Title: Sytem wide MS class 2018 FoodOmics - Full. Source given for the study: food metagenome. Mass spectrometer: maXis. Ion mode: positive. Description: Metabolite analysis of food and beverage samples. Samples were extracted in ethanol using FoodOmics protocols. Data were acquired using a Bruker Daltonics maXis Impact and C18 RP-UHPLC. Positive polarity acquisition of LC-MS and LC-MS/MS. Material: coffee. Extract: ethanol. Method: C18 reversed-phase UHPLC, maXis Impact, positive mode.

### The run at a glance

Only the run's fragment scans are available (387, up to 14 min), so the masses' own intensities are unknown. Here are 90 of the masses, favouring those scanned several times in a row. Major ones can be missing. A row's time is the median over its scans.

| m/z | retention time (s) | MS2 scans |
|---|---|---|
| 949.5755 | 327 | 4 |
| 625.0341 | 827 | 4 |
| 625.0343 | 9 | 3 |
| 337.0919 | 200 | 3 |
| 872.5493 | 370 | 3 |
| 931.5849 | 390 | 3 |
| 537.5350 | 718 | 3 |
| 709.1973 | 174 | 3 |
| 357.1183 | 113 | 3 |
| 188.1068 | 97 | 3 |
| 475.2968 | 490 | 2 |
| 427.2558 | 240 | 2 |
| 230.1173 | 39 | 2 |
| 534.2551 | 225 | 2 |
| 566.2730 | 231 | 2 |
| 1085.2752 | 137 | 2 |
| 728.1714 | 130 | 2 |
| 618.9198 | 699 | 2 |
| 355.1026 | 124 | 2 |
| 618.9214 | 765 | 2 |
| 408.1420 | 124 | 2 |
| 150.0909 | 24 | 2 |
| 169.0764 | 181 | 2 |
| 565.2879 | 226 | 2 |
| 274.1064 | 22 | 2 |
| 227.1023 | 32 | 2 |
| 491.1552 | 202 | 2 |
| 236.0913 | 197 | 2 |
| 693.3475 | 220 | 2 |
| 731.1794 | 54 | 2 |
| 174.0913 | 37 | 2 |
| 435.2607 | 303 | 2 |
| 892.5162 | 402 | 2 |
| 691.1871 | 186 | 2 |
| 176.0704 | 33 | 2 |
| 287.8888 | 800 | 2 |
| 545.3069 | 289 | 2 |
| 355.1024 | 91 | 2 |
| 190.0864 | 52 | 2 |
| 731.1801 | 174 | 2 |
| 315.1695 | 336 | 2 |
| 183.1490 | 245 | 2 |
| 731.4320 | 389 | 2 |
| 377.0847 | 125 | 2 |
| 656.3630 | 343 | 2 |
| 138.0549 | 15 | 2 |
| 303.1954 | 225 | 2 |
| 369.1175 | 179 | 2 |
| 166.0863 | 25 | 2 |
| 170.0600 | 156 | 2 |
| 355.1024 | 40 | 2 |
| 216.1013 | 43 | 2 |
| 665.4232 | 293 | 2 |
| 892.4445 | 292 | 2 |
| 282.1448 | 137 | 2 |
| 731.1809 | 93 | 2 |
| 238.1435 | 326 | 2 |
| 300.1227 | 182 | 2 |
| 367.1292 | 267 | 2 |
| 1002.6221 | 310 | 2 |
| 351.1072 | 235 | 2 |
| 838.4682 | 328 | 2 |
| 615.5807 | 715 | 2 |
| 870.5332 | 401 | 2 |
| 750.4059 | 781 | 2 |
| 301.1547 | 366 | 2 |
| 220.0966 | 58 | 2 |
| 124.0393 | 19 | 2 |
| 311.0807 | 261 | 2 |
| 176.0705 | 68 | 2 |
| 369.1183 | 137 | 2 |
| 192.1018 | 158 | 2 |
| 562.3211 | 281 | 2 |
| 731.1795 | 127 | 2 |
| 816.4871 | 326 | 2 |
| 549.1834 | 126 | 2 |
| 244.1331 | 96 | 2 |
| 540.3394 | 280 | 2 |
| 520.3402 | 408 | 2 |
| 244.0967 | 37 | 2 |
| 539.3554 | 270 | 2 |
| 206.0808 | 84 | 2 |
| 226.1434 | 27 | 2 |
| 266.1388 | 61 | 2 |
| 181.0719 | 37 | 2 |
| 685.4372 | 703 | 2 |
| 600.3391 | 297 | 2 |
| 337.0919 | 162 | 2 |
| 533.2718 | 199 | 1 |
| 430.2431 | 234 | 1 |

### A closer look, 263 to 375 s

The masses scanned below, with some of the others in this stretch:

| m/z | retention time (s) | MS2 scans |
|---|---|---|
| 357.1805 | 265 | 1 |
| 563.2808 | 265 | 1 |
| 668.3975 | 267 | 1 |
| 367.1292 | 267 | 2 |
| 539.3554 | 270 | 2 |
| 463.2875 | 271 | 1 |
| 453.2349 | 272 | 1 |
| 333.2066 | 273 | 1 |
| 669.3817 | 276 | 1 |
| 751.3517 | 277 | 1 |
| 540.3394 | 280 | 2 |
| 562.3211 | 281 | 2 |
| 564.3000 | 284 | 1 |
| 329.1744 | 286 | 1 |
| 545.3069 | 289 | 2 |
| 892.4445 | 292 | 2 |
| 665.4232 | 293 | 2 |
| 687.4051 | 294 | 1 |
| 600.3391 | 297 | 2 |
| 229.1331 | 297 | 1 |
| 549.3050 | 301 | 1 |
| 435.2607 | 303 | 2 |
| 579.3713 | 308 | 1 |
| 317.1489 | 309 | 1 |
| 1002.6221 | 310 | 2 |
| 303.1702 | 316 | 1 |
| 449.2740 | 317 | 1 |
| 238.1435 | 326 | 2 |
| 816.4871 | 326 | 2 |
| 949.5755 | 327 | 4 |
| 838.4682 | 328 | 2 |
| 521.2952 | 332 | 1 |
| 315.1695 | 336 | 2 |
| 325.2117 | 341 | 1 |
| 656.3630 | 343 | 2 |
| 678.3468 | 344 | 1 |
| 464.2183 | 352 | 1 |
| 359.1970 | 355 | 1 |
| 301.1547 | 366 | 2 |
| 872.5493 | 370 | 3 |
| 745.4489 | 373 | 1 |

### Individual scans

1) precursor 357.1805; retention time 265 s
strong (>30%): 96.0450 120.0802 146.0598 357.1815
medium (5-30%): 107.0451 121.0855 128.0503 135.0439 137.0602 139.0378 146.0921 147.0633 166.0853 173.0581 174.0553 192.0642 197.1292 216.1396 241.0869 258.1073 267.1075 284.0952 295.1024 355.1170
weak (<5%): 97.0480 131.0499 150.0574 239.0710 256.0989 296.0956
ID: Fragments: 166.0853 C9H12NO2+, 146.0598 C9H8NO+, 128.0503 C9H6N+, 120.0802 C8H10N+, 107.0451 C2H7N2O3+, 96.0450 C5H6NO+. C20H25N2O4+; most likely C20H24N2O4 as [M+H]+. No structure assigned. Estimated probability 0.91. Likely class: Carboxylic acids and derivatives.

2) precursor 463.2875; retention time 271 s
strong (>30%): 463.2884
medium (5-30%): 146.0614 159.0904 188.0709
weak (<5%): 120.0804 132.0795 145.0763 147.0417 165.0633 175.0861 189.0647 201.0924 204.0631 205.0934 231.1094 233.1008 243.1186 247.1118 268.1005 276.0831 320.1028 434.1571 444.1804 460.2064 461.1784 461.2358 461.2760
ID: By mass alone: 145.0763 C9H9N2+, 120.0804 C8H10N+.

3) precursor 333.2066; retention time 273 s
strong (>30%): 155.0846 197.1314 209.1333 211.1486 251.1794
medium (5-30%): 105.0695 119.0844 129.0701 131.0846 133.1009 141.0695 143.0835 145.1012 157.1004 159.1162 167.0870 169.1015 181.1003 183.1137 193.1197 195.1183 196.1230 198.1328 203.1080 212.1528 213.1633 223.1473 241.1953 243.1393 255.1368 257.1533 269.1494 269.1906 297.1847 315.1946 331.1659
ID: Fragments: 211.1486 C16H19+, 197.1314 C15H17+. C20H29O4+; most likely C20H28O4 as [M+H]+. No structure assigned. Estimated probability 0.95.
Chance of each structure for C20H28O4 [M+H]+:
CC(C)(O)c1ccc2c(c1)C(O)CC1C(C)(C(=O)O)CCCC21C, p=0.15
CC(C)(O)c1ccc2c(c1)CCC1C(C)(C(=O)O)CCC(O)C21C, p=0.07
1beta,7beta-Dihydroxydehydroabietic acid, CC(C)c1ccc2c(c1)C(O)CC1C(C)(C(=O)O)CCC(O)C21C, p=0.04
other, p=0.74

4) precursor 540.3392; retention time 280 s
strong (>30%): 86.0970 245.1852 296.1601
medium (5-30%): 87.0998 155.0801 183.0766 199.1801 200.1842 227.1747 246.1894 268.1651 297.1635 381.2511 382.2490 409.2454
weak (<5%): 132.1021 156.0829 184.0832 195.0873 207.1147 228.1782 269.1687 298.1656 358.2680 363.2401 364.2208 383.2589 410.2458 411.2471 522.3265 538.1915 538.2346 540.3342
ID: Peaks explained: 296.1601 C14H22N3O4+, 268.1651 C13H22N3O3+, 245.1852 C12H25N2O3+, 199.1801 C11H23N2O+, 183.0766 C8H11N2O3+, 86.0970 C5H12N+. C26H46N5O7+; most likely C26H45N5O7 as [M+H]+. No structure assigned. Estimated probability 0.90.

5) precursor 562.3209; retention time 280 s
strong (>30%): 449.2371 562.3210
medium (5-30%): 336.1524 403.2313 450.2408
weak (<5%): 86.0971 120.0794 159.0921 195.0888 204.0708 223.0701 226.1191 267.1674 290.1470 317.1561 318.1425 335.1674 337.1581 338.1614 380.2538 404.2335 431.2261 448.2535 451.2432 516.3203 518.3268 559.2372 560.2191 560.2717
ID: Appears at about the same time as scan 4, and together they fit one molecule, C26H45N5O7, as [M+H]+ there and [M+Na]+ here. That would make the ion C26H45N5NaO7+.

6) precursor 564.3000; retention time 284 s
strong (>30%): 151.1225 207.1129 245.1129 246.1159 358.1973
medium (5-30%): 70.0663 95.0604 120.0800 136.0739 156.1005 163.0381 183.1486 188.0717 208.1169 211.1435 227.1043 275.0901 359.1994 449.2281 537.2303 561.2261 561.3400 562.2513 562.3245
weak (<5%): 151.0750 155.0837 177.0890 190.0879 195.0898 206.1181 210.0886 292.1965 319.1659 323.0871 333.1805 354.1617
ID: By mass alone: 151.1225 C9H15N2+, 95.0604 C5H7N2+.

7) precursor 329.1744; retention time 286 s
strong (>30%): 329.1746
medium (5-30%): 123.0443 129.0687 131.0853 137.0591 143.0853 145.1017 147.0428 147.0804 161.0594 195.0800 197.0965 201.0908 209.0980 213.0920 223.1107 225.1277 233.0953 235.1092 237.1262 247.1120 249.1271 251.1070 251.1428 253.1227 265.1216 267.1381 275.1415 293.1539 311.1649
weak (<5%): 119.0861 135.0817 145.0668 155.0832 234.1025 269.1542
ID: Assigned product ions: 293.1539 C20H21O2+, 267.1381 C18H19O2+, 137.0591 C8H9O2+, 123.0443 C7H7O2+. Composition C20H25O4+; not identified further. Estimated probability 0.99.

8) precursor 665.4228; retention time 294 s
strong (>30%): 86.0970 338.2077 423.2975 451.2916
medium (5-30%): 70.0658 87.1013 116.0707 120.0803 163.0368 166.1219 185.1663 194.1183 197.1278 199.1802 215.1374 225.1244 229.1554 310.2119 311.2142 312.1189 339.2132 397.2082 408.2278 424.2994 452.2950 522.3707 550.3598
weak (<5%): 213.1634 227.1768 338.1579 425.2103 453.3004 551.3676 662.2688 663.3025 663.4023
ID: Fragments: 451.2916 C23H39N4O5+, 338.2077 C17H28N3O4+, 310.2119 C16H28N3O3+, 86.0970 C5H12N+. C33H57N6O8+; most likely C33H56N6O8 as [M+H]+. No structure assigned. Estimated probability 0.97.

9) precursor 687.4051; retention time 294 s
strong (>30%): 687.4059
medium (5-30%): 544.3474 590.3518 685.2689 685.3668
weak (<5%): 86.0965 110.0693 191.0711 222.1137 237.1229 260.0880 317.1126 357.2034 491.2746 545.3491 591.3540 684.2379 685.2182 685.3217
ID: Appears at about the same time as scan 8, and the two masses fit one molecule, C33H56N6O8, as [M+H]+ there and [M+Na]+ here. The ion is then C33H56N6NaO8+.

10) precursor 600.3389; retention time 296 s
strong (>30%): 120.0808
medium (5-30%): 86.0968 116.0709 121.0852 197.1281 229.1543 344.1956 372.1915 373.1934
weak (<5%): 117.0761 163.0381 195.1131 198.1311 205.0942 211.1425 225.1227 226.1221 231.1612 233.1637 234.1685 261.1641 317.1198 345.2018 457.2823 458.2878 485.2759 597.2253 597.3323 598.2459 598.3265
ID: Fragment formulas: 372.1915 C20H26N3O4+, 229.1543 C11H21N2O3+, 197.1281 C10H17N2O2+, 120.0808 C8H10N+, 116.0709 C5H10NO2+, 86.0968 C5H12N+. C31H46N5O7+; most likely C31H45N5O7 as [M+H]+. No structure assigned. Estimated probability 0.99.
Chance of each structure for C31H45N5O7 [M+H]+:
CCC(C)C(NC(=O)C(Cc1ccccc1)NC(=O)C(CC(C)C)NC(=O)C1CCC(=O)N1)C(=O)N1CCCC1C(=O)O (in silico), p=0.09
CCC(C)C(NC(=O)C1CCC(=O)N1)C(=O)NC(Cc1ccccc1)C(=O)NC(C(=O)N1CCCC1C(=O)O)C(C)CC (in silico), p=0.07
other, p=0.84

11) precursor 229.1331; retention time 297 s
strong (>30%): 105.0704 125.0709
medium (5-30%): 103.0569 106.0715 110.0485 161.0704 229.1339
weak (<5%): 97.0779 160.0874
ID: Ion formula probably C14H17N2O+. The call may need more than this one scan. Estimated probability 0.83.

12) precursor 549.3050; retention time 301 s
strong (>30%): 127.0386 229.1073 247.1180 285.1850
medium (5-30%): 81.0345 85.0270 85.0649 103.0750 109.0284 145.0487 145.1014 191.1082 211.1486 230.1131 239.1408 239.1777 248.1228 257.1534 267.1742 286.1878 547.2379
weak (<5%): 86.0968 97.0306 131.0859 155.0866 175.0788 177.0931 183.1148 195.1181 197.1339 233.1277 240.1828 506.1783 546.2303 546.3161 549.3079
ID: Assigned product ions: 285.1850 C19H25O2+, 247.1180 C11H19O6+, 229.1073 C11H17O5+, 211.1486 C16H19+, 127.0386 C6H7O3+, 85.0649 C5H9O+. Composition C30H45O9+; not identified further. Estimated probability 0.98.
Chance of each structure for C30H46O10 [M+H-H2O]+:
C=C1C2CCC3C4(C)CC(OC5OC(CO)C(O)C(O)C5OC(=O)CC(C)C)CC(C(=O)O)C4CCC3(C2)C1O, p=0.08
C=C1C2CCC3C4(C)CC(OC5OC(COC(=O)CC(C)C)C(O)C(O)C5O)CC(C(=O)O)C4CCC3(C2)C1O, p=0.06
other, p=0.86

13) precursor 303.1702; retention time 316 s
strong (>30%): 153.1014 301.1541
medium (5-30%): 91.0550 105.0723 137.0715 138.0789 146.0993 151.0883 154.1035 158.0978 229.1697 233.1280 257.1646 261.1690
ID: Composition C17H23N2O3+; not identified further. Estimated probability 0.97.

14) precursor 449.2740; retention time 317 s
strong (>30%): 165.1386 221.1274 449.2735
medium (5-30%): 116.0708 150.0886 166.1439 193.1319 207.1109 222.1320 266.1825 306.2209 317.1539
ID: By mass alone: 165.1386 C10H17N2+, 116.0708 C5H10NO2+.

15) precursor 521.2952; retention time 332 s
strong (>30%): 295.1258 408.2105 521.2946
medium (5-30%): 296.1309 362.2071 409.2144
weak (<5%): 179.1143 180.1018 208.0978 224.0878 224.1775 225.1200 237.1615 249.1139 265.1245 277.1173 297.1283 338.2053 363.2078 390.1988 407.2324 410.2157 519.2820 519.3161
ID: Fragment formulas: 408.2105 C18H31N3NaO6+, 362.2071 C19H28N3O4+. C24H42N4NaO7+; most likely C24H42N4O7 as [M+Na]+. No structure assigned. Estimated probability 0.94.

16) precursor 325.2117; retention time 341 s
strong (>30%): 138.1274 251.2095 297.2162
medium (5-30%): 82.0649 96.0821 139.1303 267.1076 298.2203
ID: Losses from the precursor: CO to 297.2162. By mass alone: 138.1274 C9H16N+, 82.0649 C5H8N+.

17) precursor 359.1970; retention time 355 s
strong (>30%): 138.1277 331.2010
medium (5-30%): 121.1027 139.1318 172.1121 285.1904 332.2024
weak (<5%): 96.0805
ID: C20H27N2O4+; most likely C20H26N2O4 as [M+H]+. No structure assigned. Estimated probability 0.90.

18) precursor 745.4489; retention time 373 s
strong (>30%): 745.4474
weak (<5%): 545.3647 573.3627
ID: Ion formula probably C36H62N6NaO9+. This ion alone may not settle the call. Estimated probability 0.67.

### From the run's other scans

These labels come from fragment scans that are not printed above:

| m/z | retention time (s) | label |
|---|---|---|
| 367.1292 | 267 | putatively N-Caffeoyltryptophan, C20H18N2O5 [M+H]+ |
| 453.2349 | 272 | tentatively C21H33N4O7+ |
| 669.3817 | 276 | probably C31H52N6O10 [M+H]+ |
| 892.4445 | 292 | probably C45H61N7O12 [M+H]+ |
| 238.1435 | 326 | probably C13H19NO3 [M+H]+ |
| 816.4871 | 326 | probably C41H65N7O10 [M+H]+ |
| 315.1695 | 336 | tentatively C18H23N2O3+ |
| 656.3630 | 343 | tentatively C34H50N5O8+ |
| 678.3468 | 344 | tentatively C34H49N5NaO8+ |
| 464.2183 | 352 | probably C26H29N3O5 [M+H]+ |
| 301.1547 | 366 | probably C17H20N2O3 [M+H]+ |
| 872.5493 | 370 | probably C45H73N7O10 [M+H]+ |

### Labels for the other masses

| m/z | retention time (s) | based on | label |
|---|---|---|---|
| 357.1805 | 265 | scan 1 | probably C20H24N2O4 [M+H]+ |
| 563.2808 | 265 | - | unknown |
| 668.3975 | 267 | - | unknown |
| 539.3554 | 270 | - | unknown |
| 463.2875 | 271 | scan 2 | unknown |
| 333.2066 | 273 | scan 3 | probably C20H28O4 [M+H]+ |
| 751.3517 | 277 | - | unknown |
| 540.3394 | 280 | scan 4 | probably C26H45N5O7 [M+H]+ |
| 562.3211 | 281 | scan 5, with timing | probably [M+Na]+ of the molecule that gives 540.3394 (C26H45N5O7) |
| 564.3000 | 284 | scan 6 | unknown |
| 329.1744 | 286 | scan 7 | C20H25O4+ |
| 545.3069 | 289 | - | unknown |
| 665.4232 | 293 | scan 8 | probably C33H56N6O8 [M+H]+ |
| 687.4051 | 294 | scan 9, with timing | probably [M+Na]+ of the molecule that gives 665.4232 (C33H56N6O8) |
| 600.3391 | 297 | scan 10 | probably C31H45N5O7 [M+H]+ |
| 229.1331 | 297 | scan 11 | tentatively C14H17N2O+ |
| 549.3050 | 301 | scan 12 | C30H45O9+ |
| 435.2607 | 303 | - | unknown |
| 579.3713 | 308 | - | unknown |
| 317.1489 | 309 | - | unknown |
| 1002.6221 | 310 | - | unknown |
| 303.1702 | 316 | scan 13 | C17H23N2O3+ |
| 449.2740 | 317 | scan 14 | unknown |
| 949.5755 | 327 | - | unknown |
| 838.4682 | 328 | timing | probably [M+Na]+ of the molecule that gives 816.4871 (C41H65N7O10) |
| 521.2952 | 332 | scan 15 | probably C24H42N4O7 [M+Na]+ |
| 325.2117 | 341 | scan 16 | unknown |
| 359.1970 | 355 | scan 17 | probably C20H26N2O4 [M+H]+ |
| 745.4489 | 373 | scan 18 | tentatively C36H62N6NaO9+ |

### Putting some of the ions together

- At 280 s, 2 masses probably come from one molecule, C26H45N5O7: 540.3394 [M+H]+ and 562.3211 [M+Na]+.
- At 293 s, 2 masses probably come from one molecule, C33H56N6O8: 665.4232 [M+H]+ and 687.4051 [M+Na]+.
- At 326 s, 2 masses probably come from one molecule, C41H65N7O10: 816.4871 [M+H]+ and 838.4682 [M+Na]+.